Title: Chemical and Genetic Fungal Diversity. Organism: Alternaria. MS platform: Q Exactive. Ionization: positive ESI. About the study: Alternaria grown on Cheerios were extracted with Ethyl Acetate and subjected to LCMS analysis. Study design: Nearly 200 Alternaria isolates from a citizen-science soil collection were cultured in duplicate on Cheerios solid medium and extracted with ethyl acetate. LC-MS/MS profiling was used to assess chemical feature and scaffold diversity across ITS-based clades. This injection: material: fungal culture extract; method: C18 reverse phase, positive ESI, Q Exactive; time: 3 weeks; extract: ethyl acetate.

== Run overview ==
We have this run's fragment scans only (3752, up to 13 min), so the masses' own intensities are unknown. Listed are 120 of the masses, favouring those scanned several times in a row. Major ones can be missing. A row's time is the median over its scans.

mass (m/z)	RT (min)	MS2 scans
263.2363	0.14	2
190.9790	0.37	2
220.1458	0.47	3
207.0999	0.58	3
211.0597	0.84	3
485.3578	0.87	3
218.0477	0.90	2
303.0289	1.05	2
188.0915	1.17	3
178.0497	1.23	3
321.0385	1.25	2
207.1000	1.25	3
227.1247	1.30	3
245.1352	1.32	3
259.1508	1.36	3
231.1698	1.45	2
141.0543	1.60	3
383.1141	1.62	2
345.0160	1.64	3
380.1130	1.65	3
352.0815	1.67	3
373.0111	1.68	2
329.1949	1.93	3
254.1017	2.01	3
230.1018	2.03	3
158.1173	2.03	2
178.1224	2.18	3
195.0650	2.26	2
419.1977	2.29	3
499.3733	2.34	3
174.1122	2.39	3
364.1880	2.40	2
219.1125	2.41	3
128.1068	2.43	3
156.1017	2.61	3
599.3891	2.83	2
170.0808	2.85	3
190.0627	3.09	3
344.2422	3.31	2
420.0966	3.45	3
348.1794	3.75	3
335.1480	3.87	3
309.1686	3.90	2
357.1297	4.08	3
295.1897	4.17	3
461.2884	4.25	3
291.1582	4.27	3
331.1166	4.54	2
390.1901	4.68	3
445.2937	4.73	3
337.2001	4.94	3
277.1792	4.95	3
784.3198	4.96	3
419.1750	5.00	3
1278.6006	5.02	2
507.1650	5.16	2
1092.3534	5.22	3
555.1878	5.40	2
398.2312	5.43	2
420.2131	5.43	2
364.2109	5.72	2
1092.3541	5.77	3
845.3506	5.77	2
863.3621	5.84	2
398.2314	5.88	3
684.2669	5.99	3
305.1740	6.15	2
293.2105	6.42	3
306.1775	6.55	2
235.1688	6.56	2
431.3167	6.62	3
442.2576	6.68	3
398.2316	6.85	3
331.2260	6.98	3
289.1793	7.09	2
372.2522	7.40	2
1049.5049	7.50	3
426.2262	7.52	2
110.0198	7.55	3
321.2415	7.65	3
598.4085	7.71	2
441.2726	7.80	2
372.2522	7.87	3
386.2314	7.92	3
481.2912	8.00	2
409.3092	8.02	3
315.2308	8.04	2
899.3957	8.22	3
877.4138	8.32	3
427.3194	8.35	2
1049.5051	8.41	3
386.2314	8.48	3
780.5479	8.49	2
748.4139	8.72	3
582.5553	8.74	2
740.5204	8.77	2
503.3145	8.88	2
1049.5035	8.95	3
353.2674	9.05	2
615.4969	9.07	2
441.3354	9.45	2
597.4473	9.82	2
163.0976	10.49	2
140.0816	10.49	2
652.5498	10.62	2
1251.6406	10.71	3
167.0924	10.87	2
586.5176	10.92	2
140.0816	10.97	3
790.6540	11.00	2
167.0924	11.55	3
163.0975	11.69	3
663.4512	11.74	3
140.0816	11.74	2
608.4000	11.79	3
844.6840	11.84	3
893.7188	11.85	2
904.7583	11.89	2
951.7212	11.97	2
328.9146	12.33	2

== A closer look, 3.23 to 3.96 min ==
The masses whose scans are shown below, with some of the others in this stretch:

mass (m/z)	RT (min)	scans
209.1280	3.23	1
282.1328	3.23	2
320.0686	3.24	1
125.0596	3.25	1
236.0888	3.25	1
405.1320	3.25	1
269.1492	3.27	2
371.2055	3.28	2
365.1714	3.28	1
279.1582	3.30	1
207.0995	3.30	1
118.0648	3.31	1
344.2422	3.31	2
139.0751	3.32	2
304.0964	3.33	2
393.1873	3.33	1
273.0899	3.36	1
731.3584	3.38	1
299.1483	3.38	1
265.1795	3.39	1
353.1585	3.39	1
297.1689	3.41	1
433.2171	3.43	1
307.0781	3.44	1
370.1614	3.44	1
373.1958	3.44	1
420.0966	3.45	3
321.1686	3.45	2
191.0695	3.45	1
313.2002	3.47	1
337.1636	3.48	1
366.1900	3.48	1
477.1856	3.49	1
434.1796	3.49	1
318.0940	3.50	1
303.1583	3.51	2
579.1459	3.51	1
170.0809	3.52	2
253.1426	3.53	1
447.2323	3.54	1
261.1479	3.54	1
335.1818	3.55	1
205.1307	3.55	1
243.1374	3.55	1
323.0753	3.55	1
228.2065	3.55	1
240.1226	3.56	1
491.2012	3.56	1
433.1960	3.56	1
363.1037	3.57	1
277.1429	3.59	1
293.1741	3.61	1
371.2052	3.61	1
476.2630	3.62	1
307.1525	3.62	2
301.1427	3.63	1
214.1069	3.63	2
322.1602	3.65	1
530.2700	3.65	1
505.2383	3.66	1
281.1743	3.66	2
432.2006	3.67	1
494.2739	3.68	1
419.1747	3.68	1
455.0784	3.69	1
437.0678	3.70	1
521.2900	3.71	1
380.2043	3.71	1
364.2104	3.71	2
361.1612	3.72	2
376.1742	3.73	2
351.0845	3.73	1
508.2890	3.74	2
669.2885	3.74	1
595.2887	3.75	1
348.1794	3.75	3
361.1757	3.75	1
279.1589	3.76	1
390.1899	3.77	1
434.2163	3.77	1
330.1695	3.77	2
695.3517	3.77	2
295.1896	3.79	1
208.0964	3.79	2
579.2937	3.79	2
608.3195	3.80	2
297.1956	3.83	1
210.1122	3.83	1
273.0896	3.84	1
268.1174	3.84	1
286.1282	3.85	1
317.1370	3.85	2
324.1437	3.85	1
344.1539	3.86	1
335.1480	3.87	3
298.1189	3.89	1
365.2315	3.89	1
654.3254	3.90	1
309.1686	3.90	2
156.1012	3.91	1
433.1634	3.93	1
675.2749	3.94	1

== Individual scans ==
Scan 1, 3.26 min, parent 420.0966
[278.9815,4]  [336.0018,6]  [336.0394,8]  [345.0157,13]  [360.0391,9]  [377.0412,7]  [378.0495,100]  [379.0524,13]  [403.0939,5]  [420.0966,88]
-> Reads as iron adduct ion (FeC18H24N2O6+).

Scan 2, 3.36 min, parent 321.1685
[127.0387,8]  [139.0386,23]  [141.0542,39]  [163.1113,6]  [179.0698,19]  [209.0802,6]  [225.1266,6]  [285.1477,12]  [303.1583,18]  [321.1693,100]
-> Composition C18H25O5+; not identified further.
Peaks: 127.0387: C6H7O3+; 139.0386: C7H7O3+; 141.0542: C7H9O3+; 163.1113: C11H15O+; 179.0698: C10H11O3+; 209.0802: C11H13O4+; 225.1266: C16H17O+; 285.1477: C18H21O3+; 303.1583: C18H23O4+; 321.1693: precursor

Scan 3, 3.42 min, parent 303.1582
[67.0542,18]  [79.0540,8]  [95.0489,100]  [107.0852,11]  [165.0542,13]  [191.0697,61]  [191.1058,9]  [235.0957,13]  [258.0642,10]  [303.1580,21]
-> Composition C18H23O4+; not identified further.
Peaks: 67.0542: C5H7+; 79.0540: C6H7+; 95.0489: C6H7O+; 107.0852: C8H11+; 165.0542: C9H9O3+; 191.0697: C11H11O3+; 191.1058: C12H15O2+; 235.0957: C13H15O4+; 303.1580: precursor

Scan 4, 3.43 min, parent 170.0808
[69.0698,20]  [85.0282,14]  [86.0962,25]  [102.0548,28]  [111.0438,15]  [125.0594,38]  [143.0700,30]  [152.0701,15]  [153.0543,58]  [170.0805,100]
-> Composition C8H12NO3+; not identified further.
Peaks: 69.0698: C5H9+; 85.0282: C4H5O2+; 86.0962: C5H12N+; 102.0548: C4H8NO2+; 111.0438: C6H7O2+; 125.0594: C7H9O2+; 143.0700: C7H11O3+; 152.0701: C8H10NO2+; 153.0543: C8H9O3+; 170.0805: precursor

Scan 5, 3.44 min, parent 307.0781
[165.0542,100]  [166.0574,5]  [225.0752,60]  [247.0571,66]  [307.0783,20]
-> Ion C13H16NaO7+, likely [M+Na]+ of C13H16O7; structure open.
Peaks: 165.0542: C9H9O3+; 225.0752: C11H13O5+; 247.0571: C11H12NaO5+; 307.0783: precursor

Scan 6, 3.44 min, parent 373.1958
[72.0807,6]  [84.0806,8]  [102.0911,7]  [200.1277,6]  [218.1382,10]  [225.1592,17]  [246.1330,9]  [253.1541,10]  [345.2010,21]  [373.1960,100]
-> Composition C17H29N2O7+; not identified further.
Peaks: 72.0807: C4H10N+; 84.0806: C5H10N+; 102.0911: C5H12NO+; 200.1277: C10H18NO3+; 218.1382: C10H20NO4+; 225.1592: C12H21N2O2+; 246.1330: C11H20NO5+; 253.1541: C13H21N2O3+; 345.2010: C16H29N2O6+; 373.1960: precursor

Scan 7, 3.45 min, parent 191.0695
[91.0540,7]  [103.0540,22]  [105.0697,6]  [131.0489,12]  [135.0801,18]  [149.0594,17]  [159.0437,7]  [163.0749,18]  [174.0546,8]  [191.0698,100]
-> Composition C11H11O3+; not identified further.
Peaks: 91.0540: C7H7+; 103.0540: C8H7+; 105.0697: C8H9+; 131.0489: C9H7O+; 135.0801: C9H11O+; 149.0594: C9H9O2+; 159.0437: C10H7O2+; 163.0749: C10H11O2+; 191.0698: precursor

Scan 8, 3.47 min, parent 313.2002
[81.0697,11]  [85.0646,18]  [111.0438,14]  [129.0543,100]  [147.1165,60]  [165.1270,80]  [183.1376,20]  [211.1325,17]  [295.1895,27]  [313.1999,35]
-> Ion formula probably C17H29O5+.
Peaks: 81.0697: C6H9+; 85.0646: C5H9O+; 111.0438: C6H7O2+; 129.0543: C6H9O3+; 147.1165: C11H15+; 165.1270: C11H17O+; 183.1376: C11H19O2+; 211.1325: C12H19O3+; 295.1895: C17H27O4+; 313.1999: precursor

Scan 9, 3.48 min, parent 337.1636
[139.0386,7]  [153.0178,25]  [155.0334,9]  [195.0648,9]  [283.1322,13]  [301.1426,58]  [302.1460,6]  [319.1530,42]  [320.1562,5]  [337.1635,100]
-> Ion C18H25O6+, likely [M+H]+ of C18H24O6; structure open.
Peaks: 139.0386: C7H7O3+; 153.0178: C7H5O4+; 155.0334: C7H7O4+; 195.0648: C10H11O4+; 283.1322: C18H19O3+; 301.1426: C18H21O4+; 319.1530: C18H23O5+; 337.1635: precursor

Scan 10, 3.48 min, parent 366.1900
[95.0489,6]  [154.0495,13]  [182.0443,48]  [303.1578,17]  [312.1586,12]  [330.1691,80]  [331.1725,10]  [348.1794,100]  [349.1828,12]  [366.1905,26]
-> Ion C19H28NO6+, likely [M+H]+ of C19H27NO6; structure open.
Peaks: 95.0489: C6H7O+; 154.0495: C7H8NO3+; 182.0443: C8H8NO4+; 303.1578: C18H23O4+; 312.1586: C19H22NO3+; 330.1691: C19H24NO4+; 348.1794: C19H26NO5+; 366.1905: precursor

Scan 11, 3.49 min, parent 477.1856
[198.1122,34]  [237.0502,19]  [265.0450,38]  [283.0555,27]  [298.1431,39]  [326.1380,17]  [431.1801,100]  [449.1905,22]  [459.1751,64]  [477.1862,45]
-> Ion C23H29N2O9+, likely [M+H]+ of C23H28N2O9; structure open.
Peaks: 198.1122: C10H16NO3+; 237.0502: C10H9N2O5+; 265.0450: C11H9N2O6+; 283.0555: C11H11N2O7+; 298.1431: C18H20NO3+; 326.1380: C19H20NO4+; 431.1801: C22H27N2O7+; 449.1905: C22H29N2O8+; 459.1751: C23H27N2O8+; 477.1862: precursor

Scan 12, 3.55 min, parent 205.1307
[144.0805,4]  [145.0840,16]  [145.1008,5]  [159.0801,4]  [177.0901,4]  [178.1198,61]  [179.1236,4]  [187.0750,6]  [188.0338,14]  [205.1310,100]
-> Ion formula probably C10H18N2NaO+. A better scan would help confirm this.
Peaks: 178.1198: C9H17NNaO+; 205.1310: precursor

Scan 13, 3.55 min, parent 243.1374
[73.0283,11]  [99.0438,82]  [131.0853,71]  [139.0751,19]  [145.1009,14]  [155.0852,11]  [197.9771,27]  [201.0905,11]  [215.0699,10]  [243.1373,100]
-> Ion formula probably C16H19O2+.
Peaks: 73.0283: C3H5O2+; 99.0438: C5H7O2+; 131.0853: C10H11+; 139.0751: C8H11O2+; 145.1009: C11H13+; 155.0852: C12H11+; 201.0905: C13H13O2+; 243.1373: precursor

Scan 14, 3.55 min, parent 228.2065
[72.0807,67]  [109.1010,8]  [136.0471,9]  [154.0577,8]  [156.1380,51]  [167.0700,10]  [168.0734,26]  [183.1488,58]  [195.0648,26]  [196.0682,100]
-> Composition C12H26N3O+; not identified further. A better scan would help confirm this.
Peaks: 72.0807: C4H10N+; 109.1010: C8H13+; 156.1380: C9H18NO+; 183.1488: C10H19N2O+

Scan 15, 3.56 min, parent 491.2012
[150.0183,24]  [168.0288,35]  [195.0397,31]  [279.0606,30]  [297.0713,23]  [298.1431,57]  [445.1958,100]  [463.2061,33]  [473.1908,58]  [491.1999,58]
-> Ion C24H31N2O9+, likely [M+H]+ of C24H30N2O9; structure open.
Peaks: 150.0183: C7H4NO3+; 168.0288: C7H6NO4+; 195.0397: C8H7N2O4+; 279.0606: C12H11N2O6+; 297.0713: C12H13N2O7+; 298.1431: C18H20NO3+; 445.1958: C23H29N2O7+; 463.2061: C23H31N2O8+; 473.1908: C24H29N2O8+; 491.1999: precursor

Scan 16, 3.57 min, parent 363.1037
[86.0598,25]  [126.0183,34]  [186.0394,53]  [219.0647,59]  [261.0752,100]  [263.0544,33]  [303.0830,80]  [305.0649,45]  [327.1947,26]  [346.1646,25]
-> Ion formula probably C16H20NaO8+.
Peaks: 219.0647: C12H11O4+; 261.0752: C14H13O5+; 263.0544: C13H11O6+; 303.0830: C14H16NaO6+

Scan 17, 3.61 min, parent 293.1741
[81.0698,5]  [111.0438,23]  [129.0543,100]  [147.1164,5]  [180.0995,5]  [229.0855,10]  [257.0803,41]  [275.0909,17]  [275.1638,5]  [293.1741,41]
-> Ion formula probably C17H25O4+.
Peaks: 81.0698: C6H9+; 111.0438: C6H7O2+; 129.0543: C6H9O3+; 147.1164: C11H15+; 275.1638: C17H23O3+; 293.1741: precursor

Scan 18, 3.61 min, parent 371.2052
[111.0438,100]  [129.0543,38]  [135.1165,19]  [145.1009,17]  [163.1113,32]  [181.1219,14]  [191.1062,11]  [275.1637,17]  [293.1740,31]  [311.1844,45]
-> Ion C19H31O7+, likely [M+H]+ of C19H30O7; structure open.
Peaks: 111.0438: C6H7O2+; 129.0543: C6H9O3+; 135.1165: C10H15+; 145.1009: C11H13+; 163.1113: C11H15O+; 181.1219: C11H17O2+; 191.1062: C12H15O2+; 275.1637: C17H23O3+; 293.1740: C17H25O4+; 311.1844: C17H27O5+

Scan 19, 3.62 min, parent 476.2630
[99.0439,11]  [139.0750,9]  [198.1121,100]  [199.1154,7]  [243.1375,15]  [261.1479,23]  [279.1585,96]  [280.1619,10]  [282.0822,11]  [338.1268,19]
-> Ion formula probably C26H38NO7+.
Peaks: 99.0439: C5H7O2+; 139.0750: C8H11O2+; 198.1121: C10H16NO3+; 243.1375: C16H19O2+; 261.1479: C16H21O3+; 279.1585: C16H23O4+

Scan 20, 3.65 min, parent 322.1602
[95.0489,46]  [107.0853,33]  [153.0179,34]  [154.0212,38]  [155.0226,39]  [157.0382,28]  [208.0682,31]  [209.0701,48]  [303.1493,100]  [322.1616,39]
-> Fragments with one fitting formula: 107.0853 C8H11+, 95.0489 C6H7O+.

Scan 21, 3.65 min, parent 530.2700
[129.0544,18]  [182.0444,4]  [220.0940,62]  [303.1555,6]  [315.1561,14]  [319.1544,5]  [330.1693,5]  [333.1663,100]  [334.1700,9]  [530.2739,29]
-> Ion formula probably C27H41NNaO8+. This ion alone may not settle the call.
Peaks: 129.0544: C6H9O3+; 182.0444: C8H8NO4+; 220.0940: C10H15NNaO3+; 303.1555: C16H24NaO4+; 315.1561: C17H24NaO4+; 330.1693: C19H24NO4+; 333.1663: C17H26NaO5+; 530.2739: precursor

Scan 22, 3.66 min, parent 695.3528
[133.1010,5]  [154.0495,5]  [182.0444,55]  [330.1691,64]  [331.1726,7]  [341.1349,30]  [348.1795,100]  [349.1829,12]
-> Ion formula probably C38H51N2O10+.
Peaks: 133.1010: C10H13+; 154.0495: C7H8NO3+; 182.0444: C8H8NO4+; 330.1691: C19H24NO4+; 348.1795: C19H26NO5+

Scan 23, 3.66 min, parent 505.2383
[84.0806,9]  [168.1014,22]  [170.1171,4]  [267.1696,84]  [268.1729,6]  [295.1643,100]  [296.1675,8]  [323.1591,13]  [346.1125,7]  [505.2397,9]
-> Ranked ion formulas (unconfirmed): C22H37N2O11+, score 0.74; C23H41N2O6S2+, score 0.25. If right, neutral C22H36N2O11, [M+H]+. If C22H37N2O11+: peaks explained: 346.1125 C14H20NO9+, 323.1591 C16H23N2O5+, 295.1643 C15H23N2O4+, 267.1696 C14H23N2O3+, 170.1171 C9H16NO2+, 168.1014 C9H14NO2+, 84.0806 C5H10N+.

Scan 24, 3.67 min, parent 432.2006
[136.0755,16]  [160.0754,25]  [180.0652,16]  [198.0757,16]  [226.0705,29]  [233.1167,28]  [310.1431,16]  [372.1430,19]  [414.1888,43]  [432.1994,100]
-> Composition C23H30NO7+; not identified further.
Peaks: 136.0755: C8H10NO+; 160.0754: C10H10NO+; 180.0652: C9H10NO3+; 198.0757: C9H12NO4+; 226.0705: C10H12NO5+; 233.1167: C14H17O3+; 310.1431: C19H20NO3+; 372.1430: C20H22NO6+; 432.1994: precursor

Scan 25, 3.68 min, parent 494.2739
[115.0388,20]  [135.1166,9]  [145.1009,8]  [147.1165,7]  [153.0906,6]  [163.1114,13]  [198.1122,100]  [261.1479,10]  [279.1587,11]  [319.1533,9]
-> Ion formula probably C26H40NO8+.
Peaks: 115.0388: C5H7O3+; 135.1166: C10H15+; 145.1009: C11H13+; 147.1165: C11H15+; 153.0906: C9H13O2+; 163.1114: C11H15O+; 198.1122: C10H16NO3+; 261.1479: C16H21O3+; 279.1587: C16H23O4+; 319.1533: C18H23O5+

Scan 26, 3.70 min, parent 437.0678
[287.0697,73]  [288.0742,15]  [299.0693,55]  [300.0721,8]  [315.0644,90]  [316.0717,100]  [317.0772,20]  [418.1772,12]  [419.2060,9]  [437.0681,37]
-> Unknown.

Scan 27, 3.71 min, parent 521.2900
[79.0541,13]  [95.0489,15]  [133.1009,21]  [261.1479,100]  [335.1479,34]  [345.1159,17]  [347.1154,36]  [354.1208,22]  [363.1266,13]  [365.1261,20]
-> The ion at 261.1479 would be the monomer if this is a proton-bound dimer. Fragments with one fitting formula: 133.1009 C10H13+, 95.0489 C6H7O+, 79.0541 C6H7+.

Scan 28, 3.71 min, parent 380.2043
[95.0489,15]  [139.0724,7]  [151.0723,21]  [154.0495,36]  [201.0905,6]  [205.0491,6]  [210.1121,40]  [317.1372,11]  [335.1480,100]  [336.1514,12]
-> Ion formula probably C20H30NO6+. A better scan would help confirm this.
Peaks: 95.0489: C6H7O+; 154.0495: C7H8NO3+; 201.0905: C13H13O2+; 205.0491: C11H9O4+; 210.1121: C11H16NO3+; 317.1372: C18H21O5+; 335.1480: C18H23O6+

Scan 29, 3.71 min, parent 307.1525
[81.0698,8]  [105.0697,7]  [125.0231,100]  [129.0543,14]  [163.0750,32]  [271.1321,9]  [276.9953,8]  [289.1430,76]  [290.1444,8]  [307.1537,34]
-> Ion C17H23O5+, likely [M+H]+ of C17H22O5; structure open.
Peaks: 81.0698: C6H9+; 105.0697: C8H9+; 125.0231: C6H5O3+; 129.0543: C6H9O3+; 163.0750: C10H11O2+; 271.1321: C17H19O3+; 289.1430: C17H21O4+; 307.1537: precursor

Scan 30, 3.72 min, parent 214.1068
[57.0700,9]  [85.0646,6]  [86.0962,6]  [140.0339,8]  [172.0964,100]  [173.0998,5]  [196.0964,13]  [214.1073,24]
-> Ion C10H16NO4+, likely [M+H]+ of C10H15NO4; structure open.
Peaks: 57.0700: C4H9+; 85.0646: C5H9O+; 86.0962: C5H12N+; 140.0339: C6H6NO3+; 172.0964: C8H14NO3+; 196.0964: C10H14NO3+; 214.1073: precursor

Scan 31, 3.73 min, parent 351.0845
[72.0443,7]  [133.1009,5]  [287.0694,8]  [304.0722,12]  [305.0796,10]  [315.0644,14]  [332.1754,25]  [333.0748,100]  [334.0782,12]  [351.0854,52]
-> Ion C20H15O6+, likely [M+H]+ of C20H14O6; structure open. A better scan would help confirm this.
Peaks: 287.0694: C19H11O3+; 304.0722: C19H12O4+•; 305.0796: C19H13O4+; 315.0644: C20H11O4+; 333.0748: C20H13O5+; 351.0854: precursor
Candidates for C20H14O6 [M+H]+, with the chance of each: Stemphyltoxin II, O=C1CCC2(O)c3c(ccc(O)c31)-c1ccc(O)c3c1C2C1OC1C3=O 0.08; O=C1C=Cc2c3c4c(c(O)ccc4c4ccc(O)c1c24)C(O)C(O)C3O 0.07; Alteichin, O=C1CC(O)C2c3c(ccc(O)c31)-c1ccc(O)c3c1C2(O)C=CC3=O 0.03; none of these 0.82

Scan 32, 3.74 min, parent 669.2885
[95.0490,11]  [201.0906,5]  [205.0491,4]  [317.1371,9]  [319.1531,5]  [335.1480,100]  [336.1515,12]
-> Ion formula probably C36H45O12+.
Peaks: 95.0490: C6H7O+; 201.0906: C13H13O2+; 205.0491: C11H9O4+; 317.1371: C18H21O5+; 319.1531: C18H23O5+; 335.1480: C18H23O6+

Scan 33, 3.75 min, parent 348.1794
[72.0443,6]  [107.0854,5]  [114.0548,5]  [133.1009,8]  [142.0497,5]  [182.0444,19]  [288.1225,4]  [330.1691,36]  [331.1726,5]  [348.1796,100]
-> Composition C19H26NO5+; not identified further.
Peaks: 72.0443: C3H6NO+; 107.0854: C8H11+; 114.0548: C5H8NO2+; 133.1009: C10H13+; 142.0497: C6H8NO3+; 182.0444: C8H8NO4+; 288.1225: C16H18NO4+; 330.1691: C19H24NO4+; 348.1796: precursor

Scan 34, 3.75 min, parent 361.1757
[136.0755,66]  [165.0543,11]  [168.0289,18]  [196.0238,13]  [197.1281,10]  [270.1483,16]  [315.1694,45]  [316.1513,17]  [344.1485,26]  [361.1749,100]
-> Ion formula probably C19H25N2O5+.
Peaks: 136.0755: C8H10NO+; 165.0543: C9H9O3+; 168.0289: C7H6NO4+; 196.0238: C8H6NO5+; 197.1281: C10H17N2O2+; 270.1483: C17H20NO2+; 315.1694: C18H23N2O3+; 344.1485: C19H22NO5+; 361.1749: precursor

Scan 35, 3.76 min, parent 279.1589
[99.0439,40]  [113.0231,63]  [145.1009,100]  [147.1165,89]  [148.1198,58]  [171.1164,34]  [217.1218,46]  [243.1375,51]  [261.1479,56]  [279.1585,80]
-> Ion C16H23O4+, likely [M+H]+ of C16H22O4; structure open.
Peaks: 99.0439: C5H7O2+; 113.0231: C5H5O3+; 145.1009: C11H13+; 147.1165: C11H15+; 171.1164: C13H15+; 217.1218: C14H17O2+; 243.1375: C16H19O2+; 261.1479: C16H21O3+; 279.1585: precursor

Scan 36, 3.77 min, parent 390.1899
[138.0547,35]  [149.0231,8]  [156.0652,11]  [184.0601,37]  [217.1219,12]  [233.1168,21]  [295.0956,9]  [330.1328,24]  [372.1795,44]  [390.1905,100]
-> Ion C21H28NO6+, likely [M+H]+ of C21H27NO6; structure open.
Peaks: 138.0547: C7H8NO2+; 149.0231: C8H5O3+; 156.0652: C7H10NO3+; 184.0601: C8H10NO4+; 217.1219: C14H17O2+; 233.1168: C14H17O3+; 295.0956: C18H15O4+; 330.1328: C18H20NO5+; 372.1795: C21H26NO5+; 390.1905: precursor

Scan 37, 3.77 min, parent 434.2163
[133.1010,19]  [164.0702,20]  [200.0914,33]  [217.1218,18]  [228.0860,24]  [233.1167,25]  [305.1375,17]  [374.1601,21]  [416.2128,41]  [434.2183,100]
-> Ion C23H32NO7+, likely [M+H]+ of C23H31NO7; structure open.
Peaks: 133.1010: C10H13+; 164.0702: C9H10NO2+; 200.0914: C9H14NO4+; 217.1218: C14H17O2+; 228.0860: C10H14NO5+; 233.1167: C14H17O3+; 305.1375: C17H21O5+; 374.1601: C20H24NO6+; 434.2183: precursor

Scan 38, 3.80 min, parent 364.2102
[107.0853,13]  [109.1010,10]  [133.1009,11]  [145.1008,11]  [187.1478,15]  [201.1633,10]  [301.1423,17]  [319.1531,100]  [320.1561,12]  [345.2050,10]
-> Composition C20H30NO5+; not identified further. A better scan would help confirm this.
Peaks: 107.0853: C8H11+; 109.1010: C8H13+; 133.1009: C10H13+; 145.1008: C11H13+; 187.1478: C14H19+; 201.1633: C15H21+; 301.1423: C18H21O4+; 319.1531: C18H23O5+

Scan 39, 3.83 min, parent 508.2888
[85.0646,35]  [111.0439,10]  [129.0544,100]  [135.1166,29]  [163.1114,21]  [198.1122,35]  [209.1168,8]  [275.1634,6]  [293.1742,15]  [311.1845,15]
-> Ion formula probably C27H42NO8+.
Peaks: 85.0646: C5H9O+; 111.0439: C6H7O2+; 129.0544: C6H9O3+; 135.1166: C10H15+; 163.1114: C11H15O+; 198.1122: C10H16NO3+; 209.1168: C12H17O3+; 275.1634: C17H23O3+; 293.1742: C17H25O4+; 311.1845: C17H27O5+

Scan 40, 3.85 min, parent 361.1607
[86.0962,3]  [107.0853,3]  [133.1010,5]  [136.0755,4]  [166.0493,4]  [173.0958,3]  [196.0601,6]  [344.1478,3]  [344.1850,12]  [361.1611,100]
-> Fragments with one fitting formula: 136.0755 C8H10NO+, 133.1010 C10H13+, 107.0853 C8H11+, 86.0962 C5H12N+.

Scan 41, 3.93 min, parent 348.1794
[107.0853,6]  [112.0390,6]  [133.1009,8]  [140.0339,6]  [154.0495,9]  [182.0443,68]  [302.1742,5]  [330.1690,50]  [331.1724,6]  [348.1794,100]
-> Composition C19H26NO5+; not identified further.
Peaks: 107.0853: C8H11+; 112.0390: C5H6NO2+; 133.1009: C10H13+; 140.0339: C6H6NO3+; 154.0495: C7H8NO3+; 182.0443: C8H8NO4+; 302.1742: C18H24NO3+; 330.1690: C19H24NO4+; 348.1794: precursor

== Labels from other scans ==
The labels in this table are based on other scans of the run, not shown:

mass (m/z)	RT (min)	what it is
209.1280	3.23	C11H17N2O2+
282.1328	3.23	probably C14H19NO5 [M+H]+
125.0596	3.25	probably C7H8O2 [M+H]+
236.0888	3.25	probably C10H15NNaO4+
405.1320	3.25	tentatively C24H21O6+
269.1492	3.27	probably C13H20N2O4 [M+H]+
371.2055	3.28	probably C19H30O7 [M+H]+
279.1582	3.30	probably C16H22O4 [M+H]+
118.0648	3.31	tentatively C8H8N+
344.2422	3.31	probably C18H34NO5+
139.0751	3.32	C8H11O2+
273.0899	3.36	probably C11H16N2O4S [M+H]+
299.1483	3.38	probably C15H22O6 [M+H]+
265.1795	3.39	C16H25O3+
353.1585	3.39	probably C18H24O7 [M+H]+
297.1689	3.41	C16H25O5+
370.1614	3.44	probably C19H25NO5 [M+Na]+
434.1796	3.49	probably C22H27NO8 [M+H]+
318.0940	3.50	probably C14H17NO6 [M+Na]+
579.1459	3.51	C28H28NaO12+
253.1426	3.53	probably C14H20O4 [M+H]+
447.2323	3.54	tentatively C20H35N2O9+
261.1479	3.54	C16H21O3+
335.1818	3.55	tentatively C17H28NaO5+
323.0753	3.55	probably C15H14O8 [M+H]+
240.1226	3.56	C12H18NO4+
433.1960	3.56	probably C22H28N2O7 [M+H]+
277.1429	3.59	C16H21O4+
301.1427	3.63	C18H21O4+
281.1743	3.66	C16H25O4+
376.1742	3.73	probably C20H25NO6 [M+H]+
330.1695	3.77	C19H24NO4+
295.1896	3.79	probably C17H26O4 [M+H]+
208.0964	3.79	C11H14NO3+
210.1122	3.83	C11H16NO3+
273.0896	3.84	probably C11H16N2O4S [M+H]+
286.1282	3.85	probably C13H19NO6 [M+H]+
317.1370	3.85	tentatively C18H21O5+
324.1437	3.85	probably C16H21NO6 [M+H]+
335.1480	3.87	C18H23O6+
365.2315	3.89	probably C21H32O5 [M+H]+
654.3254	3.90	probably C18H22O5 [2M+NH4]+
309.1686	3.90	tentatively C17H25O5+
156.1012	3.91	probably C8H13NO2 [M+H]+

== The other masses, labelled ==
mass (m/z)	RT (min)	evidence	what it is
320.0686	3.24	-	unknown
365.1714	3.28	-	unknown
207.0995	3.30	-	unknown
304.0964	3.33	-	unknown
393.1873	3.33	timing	probably [M+Na]+ of the molecule that gives 371.2055 (C19H30O7)
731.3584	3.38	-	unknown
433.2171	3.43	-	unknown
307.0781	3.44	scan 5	probably C13H16O7 [M+Na]+
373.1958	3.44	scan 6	C17H29N2O7+
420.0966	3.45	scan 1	probably an iron adduct ion
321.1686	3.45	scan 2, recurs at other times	C18H25O5+ (perhaps background, or a peak's tail)
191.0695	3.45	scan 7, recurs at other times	C11H11O3+ (perhaps background, or a peak's tail)
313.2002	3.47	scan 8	tentatively C17H29O5+
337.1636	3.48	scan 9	probably C18H24O6 [M+H]+
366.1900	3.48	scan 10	probably C19H27NO6 [M+H]+
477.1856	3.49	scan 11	probably C23H28N2O9 [M+H]+
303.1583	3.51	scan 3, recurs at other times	C18H23O4+ (perhaps background, or a peak's tail)
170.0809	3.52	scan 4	C8H12NO3+
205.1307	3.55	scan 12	tentatively C10H18N2NaO+
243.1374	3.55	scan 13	tentatively C16H19O2+
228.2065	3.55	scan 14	probably C12H26N3O+
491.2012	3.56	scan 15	probably C24H30N2O9 [M+H]+
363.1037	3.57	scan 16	tentatively C16H20NaO8+
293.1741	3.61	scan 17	tentatively C17H25O4+
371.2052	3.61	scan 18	probably C19H30O7 [M+H]+
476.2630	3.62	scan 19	tentatively C26H38NO7+
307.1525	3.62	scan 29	probably C17H22O5 [M+H]+
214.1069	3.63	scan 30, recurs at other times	probably C10H15NO4 [M+H]+ (perhaps background, or a peak's tail)
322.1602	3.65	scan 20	unknown
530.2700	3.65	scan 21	tentatively C27H41NNaO8+
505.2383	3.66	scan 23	unknown
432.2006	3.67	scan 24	C23H30NO7+
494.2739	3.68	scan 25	tentatively C26H40NO8+
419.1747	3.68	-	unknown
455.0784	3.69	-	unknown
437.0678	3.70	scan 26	unknown
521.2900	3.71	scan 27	unknown
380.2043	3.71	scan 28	tentatively C20H30NO6+
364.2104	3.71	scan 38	probably C20H30NO5+
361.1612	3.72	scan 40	unknown
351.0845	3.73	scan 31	probably C20H14O6 [M+H]+
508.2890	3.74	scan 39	tentatively C27H42NO8+
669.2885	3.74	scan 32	tentatively C36H45O12+
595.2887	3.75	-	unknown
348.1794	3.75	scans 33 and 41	C19H26NO5+
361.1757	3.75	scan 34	tentatively C19H25N2O5+
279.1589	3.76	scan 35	probably C16H22O4 [M+H]+
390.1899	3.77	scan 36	probably C21H27NO6 [M+H]+
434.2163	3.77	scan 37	probably C23H31NO7 [M+H]+
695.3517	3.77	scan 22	tentatively C38H51N2O10+
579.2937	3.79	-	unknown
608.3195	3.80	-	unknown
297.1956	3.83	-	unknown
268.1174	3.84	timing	probably [M+H-H2O]+ of the molecule that gives 286.1282 (C13H19NO6)
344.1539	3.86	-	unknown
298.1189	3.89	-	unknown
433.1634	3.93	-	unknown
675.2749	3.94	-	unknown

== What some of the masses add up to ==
- At 3.28 min, 2 masses probably come from one molecule, C19H30O7: 371.2055 [M+H]+ and 393.1873 [M+Na]+.
- At 3.85 min, 2 masses probably come from one molecule, C13H19NO6: 286.1282 [M+H]+ and 268.1174 [M+H-H2O]+.